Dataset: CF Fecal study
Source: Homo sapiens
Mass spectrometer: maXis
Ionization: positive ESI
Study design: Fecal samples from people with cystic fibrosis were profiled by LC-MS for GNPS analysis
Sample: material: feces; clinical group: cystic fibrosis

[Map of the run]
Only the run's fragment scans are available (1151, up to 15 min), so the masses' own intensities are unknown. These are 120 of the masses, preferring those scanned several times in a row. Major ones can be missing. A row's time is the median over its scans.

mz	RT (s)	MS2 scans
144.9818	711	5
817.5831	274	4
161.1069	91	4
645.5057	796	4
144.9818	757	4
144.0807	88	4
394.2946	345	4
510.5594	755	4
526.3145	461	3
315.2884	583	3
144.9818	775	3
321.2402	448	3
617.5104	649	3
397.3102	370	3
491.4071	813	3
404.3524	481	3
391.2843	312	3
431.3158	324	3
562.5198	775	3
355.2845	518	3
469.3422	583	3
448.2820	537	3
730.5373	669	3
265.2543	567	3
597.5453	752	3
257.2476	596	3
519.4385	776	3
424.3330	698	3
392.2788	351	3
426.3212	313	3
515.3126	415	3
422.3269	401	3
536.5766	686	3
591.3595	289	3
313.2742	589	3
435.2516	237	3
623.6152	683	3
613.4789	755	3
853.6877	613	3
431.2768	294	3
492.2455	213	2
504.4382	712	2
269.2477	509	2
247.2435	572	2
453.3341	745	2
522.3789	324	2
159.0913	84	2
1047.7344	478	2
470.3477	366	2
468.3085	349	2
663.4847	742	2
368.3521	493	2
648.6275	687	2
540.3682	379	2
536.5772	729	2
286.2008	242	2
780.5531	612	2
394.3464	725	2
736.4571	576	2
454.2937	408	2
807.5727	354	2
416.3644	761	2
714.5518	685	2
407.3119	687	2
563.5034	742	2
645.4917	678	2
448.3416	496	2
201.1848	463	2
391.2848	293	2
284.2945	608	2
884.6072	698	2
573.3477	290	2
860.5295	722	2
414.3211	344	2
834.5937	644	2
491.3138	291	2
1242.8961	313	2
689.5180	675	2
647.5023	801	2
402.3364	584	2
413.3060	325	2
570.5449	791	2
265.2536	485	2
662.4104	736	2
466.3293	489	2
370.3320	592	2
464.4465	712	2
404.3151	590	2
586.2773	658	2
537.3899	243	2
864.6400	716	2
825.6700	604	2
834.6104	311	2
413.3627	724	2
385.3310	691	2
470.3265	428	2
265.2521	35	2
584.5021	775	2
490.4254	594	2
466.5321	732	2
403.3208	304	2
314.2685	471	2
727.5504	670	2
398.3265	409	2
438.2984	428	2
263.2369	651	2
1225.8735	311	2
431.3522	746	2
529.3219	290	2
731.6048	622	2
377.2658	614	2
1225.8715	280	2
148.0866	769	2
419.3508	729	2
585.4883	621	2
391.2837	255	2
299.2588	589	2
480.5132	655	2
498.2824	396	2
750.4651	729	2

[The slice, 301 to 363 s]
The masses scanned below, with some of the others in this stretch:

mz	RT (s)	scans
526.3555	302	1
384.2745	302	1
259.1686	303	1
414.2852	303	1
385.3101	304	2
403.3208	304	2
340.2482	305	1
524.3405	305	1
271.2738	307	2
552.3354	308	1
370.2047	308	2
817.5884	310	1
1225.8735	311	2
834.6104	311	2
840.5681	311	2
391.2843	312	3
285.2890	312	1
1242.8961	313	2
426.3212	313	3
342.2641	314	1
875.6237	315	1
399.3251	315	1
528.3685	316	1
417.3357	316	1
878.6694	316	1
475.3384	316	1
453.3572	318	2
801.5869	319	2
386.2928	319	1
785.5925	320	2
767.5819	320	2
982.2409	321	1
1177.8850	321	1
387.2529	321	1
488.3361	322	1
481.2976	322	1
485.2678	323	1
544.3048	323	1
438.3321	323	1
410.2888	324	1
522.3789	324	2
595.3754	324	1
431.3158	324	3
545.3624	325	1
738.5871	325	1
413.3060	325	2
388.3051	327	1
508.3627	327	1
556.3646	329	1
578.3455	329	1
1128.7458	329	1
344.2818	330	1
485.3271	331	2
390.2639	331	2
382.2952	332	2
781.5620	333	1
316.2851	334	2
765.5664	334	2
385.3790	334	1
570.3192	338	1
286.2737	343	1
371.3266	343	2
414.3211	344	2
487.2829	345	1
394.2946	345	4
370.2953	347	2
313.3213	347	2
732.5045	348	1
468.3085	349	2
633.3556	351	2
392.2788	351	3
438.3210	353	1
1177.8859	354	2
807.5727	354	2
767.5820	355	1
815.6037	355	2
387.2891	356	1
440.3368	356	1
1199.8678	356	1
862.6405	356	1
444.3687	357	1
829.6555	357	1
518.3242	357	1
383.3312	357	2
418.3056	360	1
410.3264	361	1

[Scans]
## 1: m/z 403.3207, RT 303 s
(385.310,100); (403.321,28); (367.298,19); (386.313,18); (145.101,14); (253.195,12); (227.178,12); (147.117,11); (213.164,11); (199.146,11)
[M+H-2H2O]+ of C26H46O5; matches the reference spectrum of OC(CCO)CCC(C)C1CCC2C3C(O)CC4CC(O)CCC4(C)C3CC(O)C12C. Compound class: Lipids and lipid-like molecules > Steroids and steroid derivatives.
Peaks:
- 403.321: C26H43O3+ precursor
- 385.310: C26H41O2+ (loss of H2O)
- 367.298: C26H39O+ (loss of 2 H2O)
- 213.164: C16H21+ (loss of C10H22O3)
- 147.117: C11H15+
- 145.101: C11H13+

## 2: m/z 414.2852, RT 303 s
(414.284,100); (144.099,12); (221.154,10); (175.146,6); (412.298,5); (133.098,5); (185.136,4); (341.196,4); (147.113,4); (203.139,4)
Not annotated.

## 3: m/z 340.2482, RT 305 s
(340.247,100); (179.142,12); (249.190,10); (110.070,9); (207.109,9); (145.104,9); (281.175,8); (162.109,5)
Best ion formula, uncertain: C19H34NO4+.

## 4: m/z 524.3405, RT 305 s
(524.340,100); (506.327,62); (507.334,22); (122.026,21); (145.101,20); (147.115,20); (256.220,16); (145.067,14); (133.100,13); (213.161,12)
Best ion formula, uncertain: C29H50NO5S+. Estimated probability 0.80.
Peaks:
- 524.340: C29H50NO5S+ precursor
- 506.327: C29H48NO4S+ (loss of H2O)
- 145.101: C11H13+
- 145.067: C7H13OS+
- 133.100: C10H13+
- 122.026: C3H8NO2S+

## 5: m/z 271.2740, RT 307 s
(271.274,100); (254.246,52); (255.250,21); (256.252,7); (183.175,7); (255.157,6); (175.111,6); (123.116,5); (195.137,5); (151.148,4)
[M+H]+ of C16H34N2O; a weak lead is putrescine-C12:0, CCCCCCCCCCCC(=O)NCCCCN or something close to it. A better scan would help confirm this. Estimated probability 0.60.
Peaks:
- 271.274: C16H35N2O+ precursor
- 254.246: C16H32NO+ (loss of NH3)
- 123.116: C9H15+
Chance of each structure for C16H34N2O [M+H]+:
- putrescine-C12:0, CCCCCCCCCCCC(=O)NCCCCN: 0.11
- 4-amino-N-dodecylbutanamide, CCCCCCCCCCCCNC(=O)CCCN: 0.07
- other: 0.82

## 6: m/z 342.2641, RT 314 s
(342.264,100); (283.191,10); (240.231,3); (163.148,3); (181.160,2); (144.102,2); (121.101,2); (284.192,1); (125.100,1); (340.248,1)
Ion formula C19H36NO4+; adduct and structure open. Estimated probability 1.00. Class: Fatty Acyls.
Peaks:
- 342.264: C19H36NO4+ precursor
- 283.191: C16H27O4+ (loss of C3H9N)
- 240.231: C15H30NO+ (loss of C4H6O3)
- 163.148: C12H19+ (loss of C7H17NO4)
- 144.102: C7H14NO2+ (loss of C12H22O2)
- 121.101: C9H13+

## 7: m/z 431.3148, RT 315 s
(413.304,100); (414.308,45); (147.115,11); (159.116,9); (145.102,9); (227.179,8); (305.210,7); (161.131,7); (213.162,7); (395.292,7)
Ion formula C27H43O4+; adduct and structure open. Estimated probability 1.00. Class: Steroids and steroid derivatives.
Peaks:
- 413.304: C27H41O3+ (loss of H2O)
- 395.292: C27H39O2+ (loss of 2 H2O)
- 305.210: C19H29O3+ (loss of C8H14O)
- 227.179: C17H23+
- 213.162: C16H21+
Chance of each structure:
- CC(CCCC(C)(O)C(=O)O)C1CCC2C3C(O)CC4CC(O)CCC4(C)C3CC(O)C12C as [M+H-2H2O]+: 0.12
- CC(=CCCC(C)C1CCC2C3C(O)CC4CC(O)CCC4(C)C3CC(O)C12C)C(=O)O as [M+H-H2O]+: 0.04
- CC(CCC(O)C(C)C(=O)O)C1CCC2C3C(O)CC4CC(O)CCC4(C)C3CC(O)C12C as [M+H-2H2O]+: 0.03
- other: 0.81

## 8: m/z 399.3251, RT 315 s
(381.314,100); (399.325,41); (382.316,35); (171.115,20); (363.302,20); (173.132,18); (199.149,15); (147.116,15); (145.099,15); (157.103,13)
Ion formula C27H43O2+; adduct and structure open. Estimated probability 0.99. Class: Steroids and steroid derivatives.
Peaks:
- 399.325: C27H43O2+ precursor
- 381.314: C27H41O+ (loss of H2O)
- 199.149: C15H19+
- 173.132: C13H17+
- 147.116: C11H15+

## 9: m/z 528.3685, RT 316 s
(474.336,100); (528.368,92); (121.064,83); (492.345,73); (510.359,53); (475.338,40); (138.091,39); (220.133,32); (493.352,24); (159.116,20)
Ion C32H50NO5+, likely [M+H]+ of C32H49NO5; structure open. Estimated probability 0.96. Class: Steroids and steroid derivatives.
Peaks:
- 528.368: C32H50NO5+ precursor
- 510.359: C32H48NO4+ (loss of H2O)
- 492.345: C32H46NO3+ (loss of 2 H2O)
- 474.336: C32H44NO2+ (loss of 3 H2O)
- 220.133: C13H18NO2+
- 159.116: C12H15+
- 138.091: C8H12NO+
- 121.064: C8H9O+
Chance of each structure for C32H49NO5 [M+H]+:
- COc1ccc(CNC(=O)CCC(C)C2CCC3C4C(O)CC5CC(O)CCC5(C)C4CC(O)C23C)cc1: 0.06
- Cholyl Tyramine, CC(CCC(=O)NCCc1ccc(O)cc1)C1CCC2C3C(O)CC4CC(O)CCC4(C)C3CC(O)C12C (in silico): 0.05
- COc1ccccc1CNC(=O)CCC(C)C1CCC2C3C(O)CC4CC(O)CCC4(C)C3CC(O)C12C: 0.05
- other: 0.84

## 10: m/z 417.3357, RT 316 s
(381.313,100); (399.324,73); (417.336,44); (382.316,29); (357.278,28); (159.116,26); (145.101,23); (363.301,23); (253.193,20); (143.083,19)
Ion formula C27H45O3+; adduct and structure open. Estimated probability 1.00. Class: Steroids and steroid derivatives.
Peaks:
- 417.336: C27H45O3+ precursor
- 399.324: C27H43O2+ (loss of H2O)
- 381.313: C27H41O+ (loss of 2 H2O)
- 357.278: C24H37O2+ (loss of C3H8O)
- 159.116: C12H15+
- 145.101: C11H13+
Chance of each structure for C27H44O3 [M+H]+:
- Secalciferol, C=C1CCC(O)CC1=CC=C1CCCC2(C)C1CCC2C(C)CCC(O)C(C)(C)O: 0.27
- Calcitriol, C=C1C(=CC=C2CCCC3(C)C2CCC3C(C)CCCC(C)(C)O)CC(O)CC1O: 0.13
- Tacalcitol, C=C1C(=CC=C2CCCC3(C)C2CCC3C(C)CCC(O)C(C)C)CC(O)CC1O: 0.08
- other: 0.52

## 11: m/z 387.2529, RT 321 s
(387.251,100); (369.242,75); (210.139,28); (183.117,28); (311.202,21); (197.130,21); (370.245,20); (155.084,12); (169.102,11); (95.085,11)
Ion formula C24H35O4+; adduct and structure open. Estimated probability 1.00.
Peaks:
- 387.251: C24H35O4+ precursor
- 369.242: C24H33O3+ (loss of H2O)
- 210.139: C16H18+•
- 183.117: C14H15+
- 155.084: C12H11+
- 95.085: C7H11+
Chance of each structure:
- 12alpha-hydroxy-3-oxochola-4,6-dien-24-oate, CC(CCC(=O)O)C1CCC2C3C=CC4=CC(=O)CCC4(C)C3CC(O)C12C as [M+H]+: 0.30
- 7alpha,12alpha-dihydroxy-3-oxochol-4-en-24-oate, CC(CCC(=O)O)C1CCC2C3C(O)CC4=CC(=O)CCC4(C)C3CC(O)C12C as [M+H-H2O]+: 0.05
- other: 0.65

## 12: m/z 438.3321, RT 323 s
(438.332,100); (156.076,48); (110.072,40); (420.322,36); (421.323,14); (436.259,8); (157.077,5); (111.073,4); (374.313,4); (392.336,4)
Ion C24H44N3O4+, likely [M+H]+ of C24H43N3O4; structure open. Estimated probability 0.98.
Peaks:
- 438.332: C24H44N3O4+ precursor
- 420.322: C24H42N3O3+ (loss of H2O)
- 156.076: C6H10N3O2+
- 110.072: C5H8N3+

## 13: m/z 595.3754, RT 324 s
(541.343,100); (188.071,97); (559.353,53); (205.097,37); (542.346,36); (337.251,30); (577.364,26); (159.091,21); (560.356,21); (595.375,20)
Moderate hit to Trp-CA, CC(CCC(=O)NC(Cc1c[nH]c2ccccc12)C(=O)O)C1CCC2C3C(O)CC4CC(O)CCC4(C)C3CC(O)C12C; C35H50N2O6 as [M+H]+. The formula is firmer than the structure. Alternative with the same formula: Trp-bMCA (CC(CCC(=O)NC(Cc1c[nH]c2ccccc12)C(=O)O)C1CCC2C3C(O)C(O)C4CC(O)CCC4(C)C3CCC12C).
Peaks:
- 595.375: C35H51N2O6+ precursor
- 559.353: C35H47N2O4+ (loss of 2 H2O)
- 541.343: C35H45N2O3+ (loss of 3 H2O)
- 337.251: C24H33O+
- 205.097: C11H13N2O2+
- 188.071: C11H10NO2+
- 159.091: C10H11N2+

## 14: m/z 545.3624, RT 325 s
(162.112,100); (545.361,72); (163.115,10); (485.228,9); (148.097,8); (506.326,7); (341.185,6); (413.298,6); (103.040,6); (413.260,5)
By mass alone: 162.112 C7H16NO3+, 148.097 C6H14NO3+. Ranked ion formulas (unconfirmed): C28H53N2O6S+ 0.18.

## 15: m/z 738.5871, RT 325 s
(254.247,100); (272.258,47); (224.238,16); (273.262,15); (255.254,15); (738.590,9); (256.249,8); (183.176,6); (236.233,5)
Likely the lipid HexCer 37:3;O2 (C43H79NO8, [M+H]+). Estimated probability 0.72.
Peaks:
- 738.590: C43H80NO8+ precursor
- 272.258: C16H34NO2+
- 254.247: C16H32NO+
- 224.238: C15H30N+

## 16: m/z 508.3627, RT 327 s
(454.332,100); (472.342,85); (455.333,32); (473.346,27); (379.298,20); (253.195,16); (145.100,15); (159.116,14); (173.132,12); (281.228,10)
Ion C29H50NO6+, likely [M+H]+ of C29H49NO6; structure open. Estimated probability 0.97.
Peaks:
- 472.342: C29H46NO4+ (loss of 2 H2O)
- 454.332: C29H44NO3+ (loss of 3 H2O)
- 379.298: C27H39O+
- 253.195: C19H25+
- 173.132: C13H17+
- 159.116: C12H15+
- 145.100: C11H13+

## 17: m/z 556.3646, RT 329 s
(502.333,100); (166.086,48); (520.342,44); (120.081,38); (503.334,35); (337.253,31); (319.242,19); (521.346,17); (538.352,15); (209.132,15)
C33H49NO6, seen as [M+H]+. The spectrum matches Phe-CA, CC(CCC(=O)NC(Cc1ccccc1)C(=O)O)C1CCC2C3C(O)CC4CC(O)CCC4(C)C3CC(O)C12C (MSI level 2).
Peaks:
- 520.342: C33H46NO4+ (loss of 2 H2O)
- 502.333: C33H44NO3+ (loss of 3 H2O)
- 337.253: C24H33O+
- 319.242: C24H31+
- 209.132: C16H17+
- 166.086: C9H12NO2+ (piece *NC(Cc1ccccc1)C(=O)O)
- 120.081: C8H10N+ phenylalanine immonium

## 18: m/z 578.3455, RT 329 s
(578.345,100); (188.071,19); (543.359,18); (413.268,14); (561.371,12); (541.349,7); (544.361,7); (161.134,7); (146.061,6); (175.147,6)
Comes out with scan 17, and together they fit one molecule, C33H49NO6, as [M+H]+ there and [M+Na]+ here. So this ion is probably C33H49NNaO6+.

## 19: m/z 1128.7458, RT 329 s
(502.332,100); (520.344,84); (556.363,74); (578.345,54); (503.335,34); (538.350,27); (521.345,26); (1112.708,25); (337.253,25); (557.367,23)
Comes out with scan 17, and together they fit one molecule, C33H49NO6, as [M+H]+ there and [2M+NH4]+ here. So this ion is probably C66H102N3O12+.

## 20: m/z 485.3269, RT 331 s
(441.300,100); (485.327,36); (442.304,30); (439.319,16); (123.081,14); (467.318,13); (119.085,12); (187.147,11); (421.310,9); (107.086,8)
Ion formula C30H45O5+; adduct and structure open. Estimated probability 0.98.
Peaks:
- 485.327: C30H45O5+ precursor
- 441.300: C28H41O4+ (loss of C2H4O)
- 439.319: C29H43O3+ (loss of CH2O2)
- 421.310: C29H41O2+ (loss of CH2O2 + H2O)
- 187.147: C14H19+
- 123.081: C8H11O+
- 119.085: C9H11+
- 107.086: C8H11+
Chance of each structure for C30H44O5 [M+H]+:
- CC1(C(=O)O)CCC2(C)CCC3(C)C(=CC(=O)C4C5(C)CCC(=O)OC(C)(C)C5CCC43C)C2C1: 0.09
- CC1(C(=O)O)CCC2(C)CCC3(C)C(CC(=O)C4C5(C)C=C(O)C(=O)C(C)(C)C5CCC43C)C2C1: 0.05
- other: 0.86

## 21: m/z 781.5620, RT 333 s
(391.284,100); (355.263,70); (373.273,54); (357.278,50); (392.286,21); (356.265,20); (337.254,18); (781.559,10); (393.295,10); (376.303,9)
Ion formula C48H77O8+; adduct and structure open. Estimated probability 1.00. Class: Steroids and steroid derivatives.
Peaks:
- 781.559: C48H77O8+ precursor
- 391.284: C24H39O4+
- 373.273: C24H37O3+
- 357.278: C24H37O2+
- 355.263: C24H35O2+
- 337.254: C24H33O+

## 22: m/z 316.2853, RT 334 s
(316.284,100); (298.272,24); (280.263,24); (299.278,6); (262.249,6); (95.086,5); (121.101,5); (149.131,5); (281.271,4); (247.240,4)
Ion formula C18H38NO3+; adduct and structure open. Estimated probability 0.94.
Peaks:
- 316.284: C18H38NO3+ precursor
- 298.272: C18H36NO2+ (loss of H2O)
- 280.263: C18H34NO+ (loss of 2 H2O)
- 121.101: C9H13+
- 95.086: C7H11+

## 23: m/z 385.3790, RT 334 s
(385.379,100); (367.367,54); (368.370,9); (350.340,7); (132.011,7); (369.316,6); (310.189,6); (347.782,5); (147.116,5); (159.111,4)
Best ion formula, uncertain: C23H49N2O2+. Estimated probability 0.84.
Peaks:
- 385.379: C23H49N2O2+ precursor
- 367.367: C23H47N2O+ (loss of H2O)
- 350.340: C23H44NO+ (loss of H2O + NH3)
- 147.116: C11H15+

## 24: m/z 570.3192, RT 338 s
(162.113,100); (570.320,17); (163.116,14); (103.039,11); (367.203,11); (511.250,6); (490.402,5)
By mass alone: 162.113 C7H16NO3+, 103.039 C4H7O3+.

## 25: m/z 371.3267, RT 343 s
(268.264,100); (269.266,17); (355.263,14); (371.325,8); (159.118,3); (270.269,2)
Ion formula C21H43N2O3+; adduct and structure open. Estimated probability 0.99.
Peaks:
- 371.325: C21H43N2O3+ precursor
- 268.264: C17H34NO+ (loss of C4H9NO2)

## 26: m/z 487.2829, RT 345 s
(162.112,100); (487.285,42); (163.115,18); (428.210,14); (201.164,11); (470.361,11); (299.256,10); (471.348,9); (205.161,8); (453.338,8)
Losses from the precursor: C3H9N to 428.210. By mass alone: 162.112 C7H16NO3+.

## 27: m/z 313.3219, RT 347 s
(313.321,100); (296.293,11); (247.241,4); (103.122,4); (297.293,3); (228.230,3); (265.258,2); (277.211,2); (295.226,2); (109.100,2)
Ion C19H41N2O+, likely [M+H]+ of C19H40N2O; structure open.

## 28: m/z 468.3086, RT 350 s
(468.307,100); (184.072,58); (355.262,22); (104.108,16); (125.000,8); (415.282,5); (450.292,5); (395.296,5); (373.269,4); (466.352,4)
[M+H]+ of LPC 14:0, C22H46NO7P (rule-based lipid annotation).
Peaks:
- 468.307: C22H47NO7P+ precursor
- 415.282: C19H44O7P+ (loss of C3H3N)
- 184.072: C5H15NO4P+
- 125.000: C2H6O4P+
- 104.108: C5H14NO+

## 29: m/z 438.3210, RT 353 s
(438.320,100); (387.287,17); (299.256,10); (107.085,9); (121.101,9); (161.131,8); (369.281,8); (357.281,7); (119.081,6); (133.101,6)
Best ion formula, uncertain: C25H44NO5+.

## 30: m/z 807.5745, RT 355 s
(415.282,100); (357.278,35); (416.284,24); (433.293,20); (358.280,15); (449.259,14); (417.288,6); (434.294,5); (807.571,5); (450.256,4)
Ion formula C48H80NaO8+; adduct and structure open. Estimated probability 1.00.
Peaks:
- 807.571: C48H80NaO8+ precursor
- 357.278: C24H37O2+

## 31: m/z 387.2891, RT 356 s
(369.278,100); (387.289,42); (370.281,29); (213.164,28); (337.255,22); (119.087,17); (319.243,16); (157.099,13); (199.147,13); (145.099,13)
Best ion formula, uncertain: C25H39O3+. Another ion of the same compound would help confirm this. Estimated probability 0.87.
Peaks:
- 387.289: C25H39O3+ precursor
- 369.278: C25H37O2+ (loss of H2O)
- 319.243: C24H31+
- 213.164: C16H21+ (loss of C9H18O3)
- 199.147: C15H19+ (loss of C10H20O3)

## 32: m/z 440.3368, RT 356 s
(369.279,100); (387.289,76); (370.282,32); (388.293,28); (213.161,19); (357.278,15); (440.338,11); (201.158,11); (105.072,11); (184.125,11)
[M+NH4]+ of C25H42O5; probably Cholic Acid, Methyl Ester, COC(=O)CCC(C)C1CCC2C3C(O)CC4CC(O)CCC4(C)C3CC(O)C12C or a near isomer. Estimated probability 0.76. Class: Steroids and steroid derivatives.
Peaks:
- 440.338: C25H46NO5+ precursor
- 387.289: C25H39O3+ (loss of 2 H2O + NH3)
- 369.279: C25H37O2+
- 357.278: C24H37O2+
- 184.125: C14H16+•
Chance of each structure for C25H42O5 [M+NH4]+:
- Cholic Acid, Methyl Ester, COC(=O)CCC(C)C1CCC2C3C(O)CC4CC(O)CCC4(C)C3CC(O)C12C: 0.06
- COC(=O)CCC(C)C1CC(O)C2C3C(O)CC4CC(O)CCC4(C)C3CCC12C: 0.04
- other: 0.90

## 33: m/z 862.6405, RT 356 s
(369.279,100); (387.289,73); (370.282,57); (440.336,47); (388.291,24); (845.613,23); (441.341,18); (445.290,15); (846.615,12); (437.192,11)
Elutes with scan 32, and the two masses fit one molecule, C25H42O5, as [M+NH4]+ there and [2M+NH4]+ here. That would make the ion C50H88NO10+.
Peaks:
- 845.613: C50H85O10+ (loss of NH3)
- 445.290: C34H37+
- 440.336: C25H46NO5+
- 387.289: C25H39O3+
- 369.279: C25H37O2+

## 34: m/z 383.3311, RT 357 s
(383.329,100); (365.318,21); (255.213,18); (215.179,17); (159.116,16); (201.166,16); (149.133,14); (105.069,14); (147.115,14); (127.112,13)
Ion formula C27H43O+; adduct and structure open. Estimated probability 0.99. Class: Steroids and steroid derivatives.
Peaks:
- 383.329: C27H43O+ precursor
- 365.318: C27H41+ (loss of H2O)
- 215.179: C16H23+ (loss of C11H20O)
- 159.116: C12H15+
- 127.112: C8H15O+
- 105.069: C8H9+
Chance of each structure:
- 7-dehydrodesmosterol, CC(C)=CCCC(C)C1CCC2C3=CC=C4CC(O)CCC4(C)C3CCC21C as [M+H]+: 0.22
- alfacalcidol, C=C1C(=CC=C2CCCC3(C)C2CCC3C(C)CCCC(C)C)CC(O)CC1O as [M+H-H2O]+: 0.08
- CC(C)C(=O)CCC(C)C1CCC2C3CC=C4C=CCCC4(C)C3CCC12C as [M+H]+: 0.06
- other: 0.64

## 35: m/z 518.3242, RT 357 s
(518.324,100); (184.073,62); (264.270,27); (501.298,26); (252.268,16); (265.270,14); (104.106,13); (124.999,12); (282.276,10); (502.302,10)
Fragments are those of a lysophosphatidylcholine. Mass fits LPC 18:3, C26H48NO7P, as [M+H]+.
Peaks:
- 518.324: C26H49NO7P+ precursor
- 501.298: C26H46O7P+ (loss of NH3)
- 252.268: C17H34N+
- 184.073: C5H15NO4P+
- 124.999: C2H6O4P+

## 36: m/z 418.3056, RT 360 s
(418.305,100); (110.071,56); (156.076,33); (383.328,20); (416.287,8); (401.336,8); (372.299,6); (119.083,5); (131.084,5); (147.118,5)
Ion C24H40N3O3+, likely [M+H]+ of C24H39N3O3; structure open. Estimated probability 0.99. Class: Carboxylic acids and derivatives.
Peaks:
- 418.305: C24H40N3O3+ precursor
- 372.299: C23H38N3O+ (loss of CH2O2)
- 156.076: C6H10N3O2+
- 110.071: C5H8N3+

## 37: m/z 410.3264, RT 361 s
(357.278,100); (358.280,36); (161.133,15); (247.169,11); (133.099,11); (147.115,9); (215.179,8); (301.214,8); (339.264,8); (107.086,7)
[M+NH4]+ of C24H40O4; probably ChenoDeoxyCholic acid, CC(CCC(=O)O)C1CCC2C3C(O)CC4CC(O)CCC4(C)C3CCC12C or a near isomer. Estimated probability 0.79. Class: Steroids and steroid derivatives. A better scan would help confirm this.
Peaks:
- 357.278: C24H37O2+ (loss of 2 H2O + NH3)
- 215.179: C16H23+
- 161.133: C12H17+
- 107.086: C8H11+

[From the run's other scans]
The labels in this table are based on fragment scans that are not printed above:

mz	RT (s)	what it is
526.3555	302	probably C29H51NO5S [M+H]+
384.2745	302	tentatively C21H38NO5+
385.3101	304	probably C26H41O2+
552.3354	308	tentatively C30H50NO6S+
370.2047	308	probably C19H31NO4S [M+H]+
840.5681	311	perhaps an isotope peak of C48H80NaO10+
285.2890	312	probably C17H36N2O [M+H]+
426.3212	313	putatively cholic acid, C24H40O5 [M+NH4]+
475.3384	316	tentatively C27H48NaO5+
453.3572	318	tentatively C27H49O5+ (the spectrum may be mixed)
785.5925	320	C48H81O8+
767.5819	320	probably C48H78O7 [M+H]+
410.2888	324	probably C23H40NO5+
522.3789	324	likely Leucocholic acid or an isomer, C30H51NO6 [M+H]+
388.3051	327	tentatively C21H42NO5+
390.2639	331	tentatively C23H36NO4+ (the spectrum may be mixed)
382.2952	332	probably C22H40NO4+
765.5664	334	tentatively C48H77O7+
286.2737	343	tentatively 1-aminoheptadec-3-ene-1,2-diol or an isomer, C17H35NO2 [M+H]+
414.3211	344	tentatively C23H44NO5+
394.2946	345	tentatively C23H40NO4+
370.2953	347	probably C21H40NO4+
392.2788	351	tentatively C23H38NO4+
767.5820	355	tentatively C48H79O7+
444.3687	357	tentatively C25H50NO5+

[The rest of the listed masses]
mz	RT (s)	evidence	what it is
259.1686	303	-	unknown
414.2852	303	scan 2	unknown
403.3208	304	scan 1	putatively CC(CCC(O)CCO)C1CCC2C3C(O)CC4CC(O)CCC4(C)C3CC(O)C12C, C26H46O5 [M+H-2H2O]+
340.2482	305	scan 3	tentatively C19H34NO4+
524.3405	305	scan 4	tentatively C29H50NO5S+
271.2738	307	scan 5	tentatively putrescine-C12:0 or an isomer, C16H34N2O [M+H]+
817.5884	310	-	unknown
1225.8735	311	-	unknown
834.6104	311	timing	probably [2M+NH4]+ of the molecule that gives 426.3212 (putatively cholic acid)
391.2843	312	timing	probably [M+H-H2O]+ of the molecule that gives 426.3212 (putatively cholic acid)
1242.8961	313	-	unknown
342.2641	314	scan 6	C19H36NO4+
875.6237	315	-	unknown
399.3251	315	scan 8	C27H43O2+
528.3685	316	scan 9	probably C32H49NO5 [M+H]+
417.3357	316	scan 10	C27H45O3+
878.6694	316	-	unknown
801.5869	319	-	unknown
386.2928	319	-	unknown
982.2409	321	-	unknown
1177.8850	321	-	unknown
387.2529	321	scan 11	C24H35O4+
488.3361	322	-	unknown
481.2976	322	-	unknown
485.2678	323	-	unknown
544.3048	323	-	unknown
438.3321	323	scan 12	probably C24H43N3O4 [M+H]+
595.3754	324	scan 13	tentatively Trp-CA or an isomer, C35H50N2O6 [M+H]+
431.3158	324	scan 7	C27H43O4+
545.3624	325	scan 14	unknown
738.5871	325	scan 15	likely HexCer 37:3;O2, C43H79NO8 [M+H]+
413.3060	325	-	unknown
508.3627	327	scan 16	probably C29H49NO6 [M+H]+
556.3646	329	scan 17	putatively Phe-CA, C33H49NO6 [M+H]+
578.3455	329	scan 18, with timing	probably [M+Na]+ of the molecule that gives 556.3646 (putatively Phe-CA)
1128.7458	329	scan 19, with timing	probably [2M+NH4]+ of the molecule that gives 556.3646 (putatively Phe-CA)
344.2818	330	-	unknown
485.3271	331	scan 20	C30H45O5+
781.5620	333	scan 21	C48H77O8+
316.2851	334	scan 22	C18H38NO3+
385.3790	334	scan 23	tentatively C23H49N2O2+
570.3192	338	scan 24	unknown
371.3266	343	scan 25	C21H43N2O3+
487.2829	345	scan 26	unknown
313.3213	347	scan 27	probably C19H40N2O [M+H]+
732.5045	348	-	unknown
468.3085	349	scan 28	LPC 14:0, C22H46NO7P [M+H]+
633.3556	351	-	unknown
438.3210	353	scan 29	tentatively C25H44NO5+
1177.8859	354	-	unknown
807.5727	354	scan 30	C48H80NaO8+
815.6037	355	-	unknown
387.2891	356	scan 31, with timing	probably [M+H-2H2O]+ of the molecule that gives 440.3368 (likely Cholic Acid, Methyl Ester or an isomer)
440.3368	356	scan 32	likely Cholic Acid, Methyl Ester or an isomer, C25H42O5 [M+NH4]+
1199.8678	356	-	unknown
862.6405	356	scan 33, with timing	probably [2M+NH4]+ of the molecule that gives 440.3368 (likely Cholic Acid, Methyl Ester or an isomer)
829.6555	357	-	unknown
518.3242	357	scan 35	LPC 18:3, C26H48NO7P [M+H]+
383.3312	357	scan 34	C27H43O+
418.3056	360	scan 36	probably C24H39N3O3 [M+H]+
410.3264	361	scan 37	likely ChenoDeoxyCholic acid or an isomer, C24H40O4 [M+NH4]+

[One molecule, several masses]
- At 313 s, 3 masses probably come from one molecule, putatively cholic acid (C24H40O5): 426.3212 [M+NH4]+, 391.2843 [M+H-H2O]+ and 834.6104 [2M+NH4]+.
- At 329 s, 3 masses probably come from one molecule, putatively Phe-CA (C33H49NO6): 556.3646 [M+H]+, 578.3455 [M+Na]+ and 1128.7458 [2M+NH4]+.
- At 356 s, 3 masses probably come from one molecule, likely Cholic Acid, Methyl Ester or an isomer (C25H42O5): 440.3368 [M+NH4]+, 387.2891 [M+H-2H2O]+ and 862.6405 [2M+NH4]+.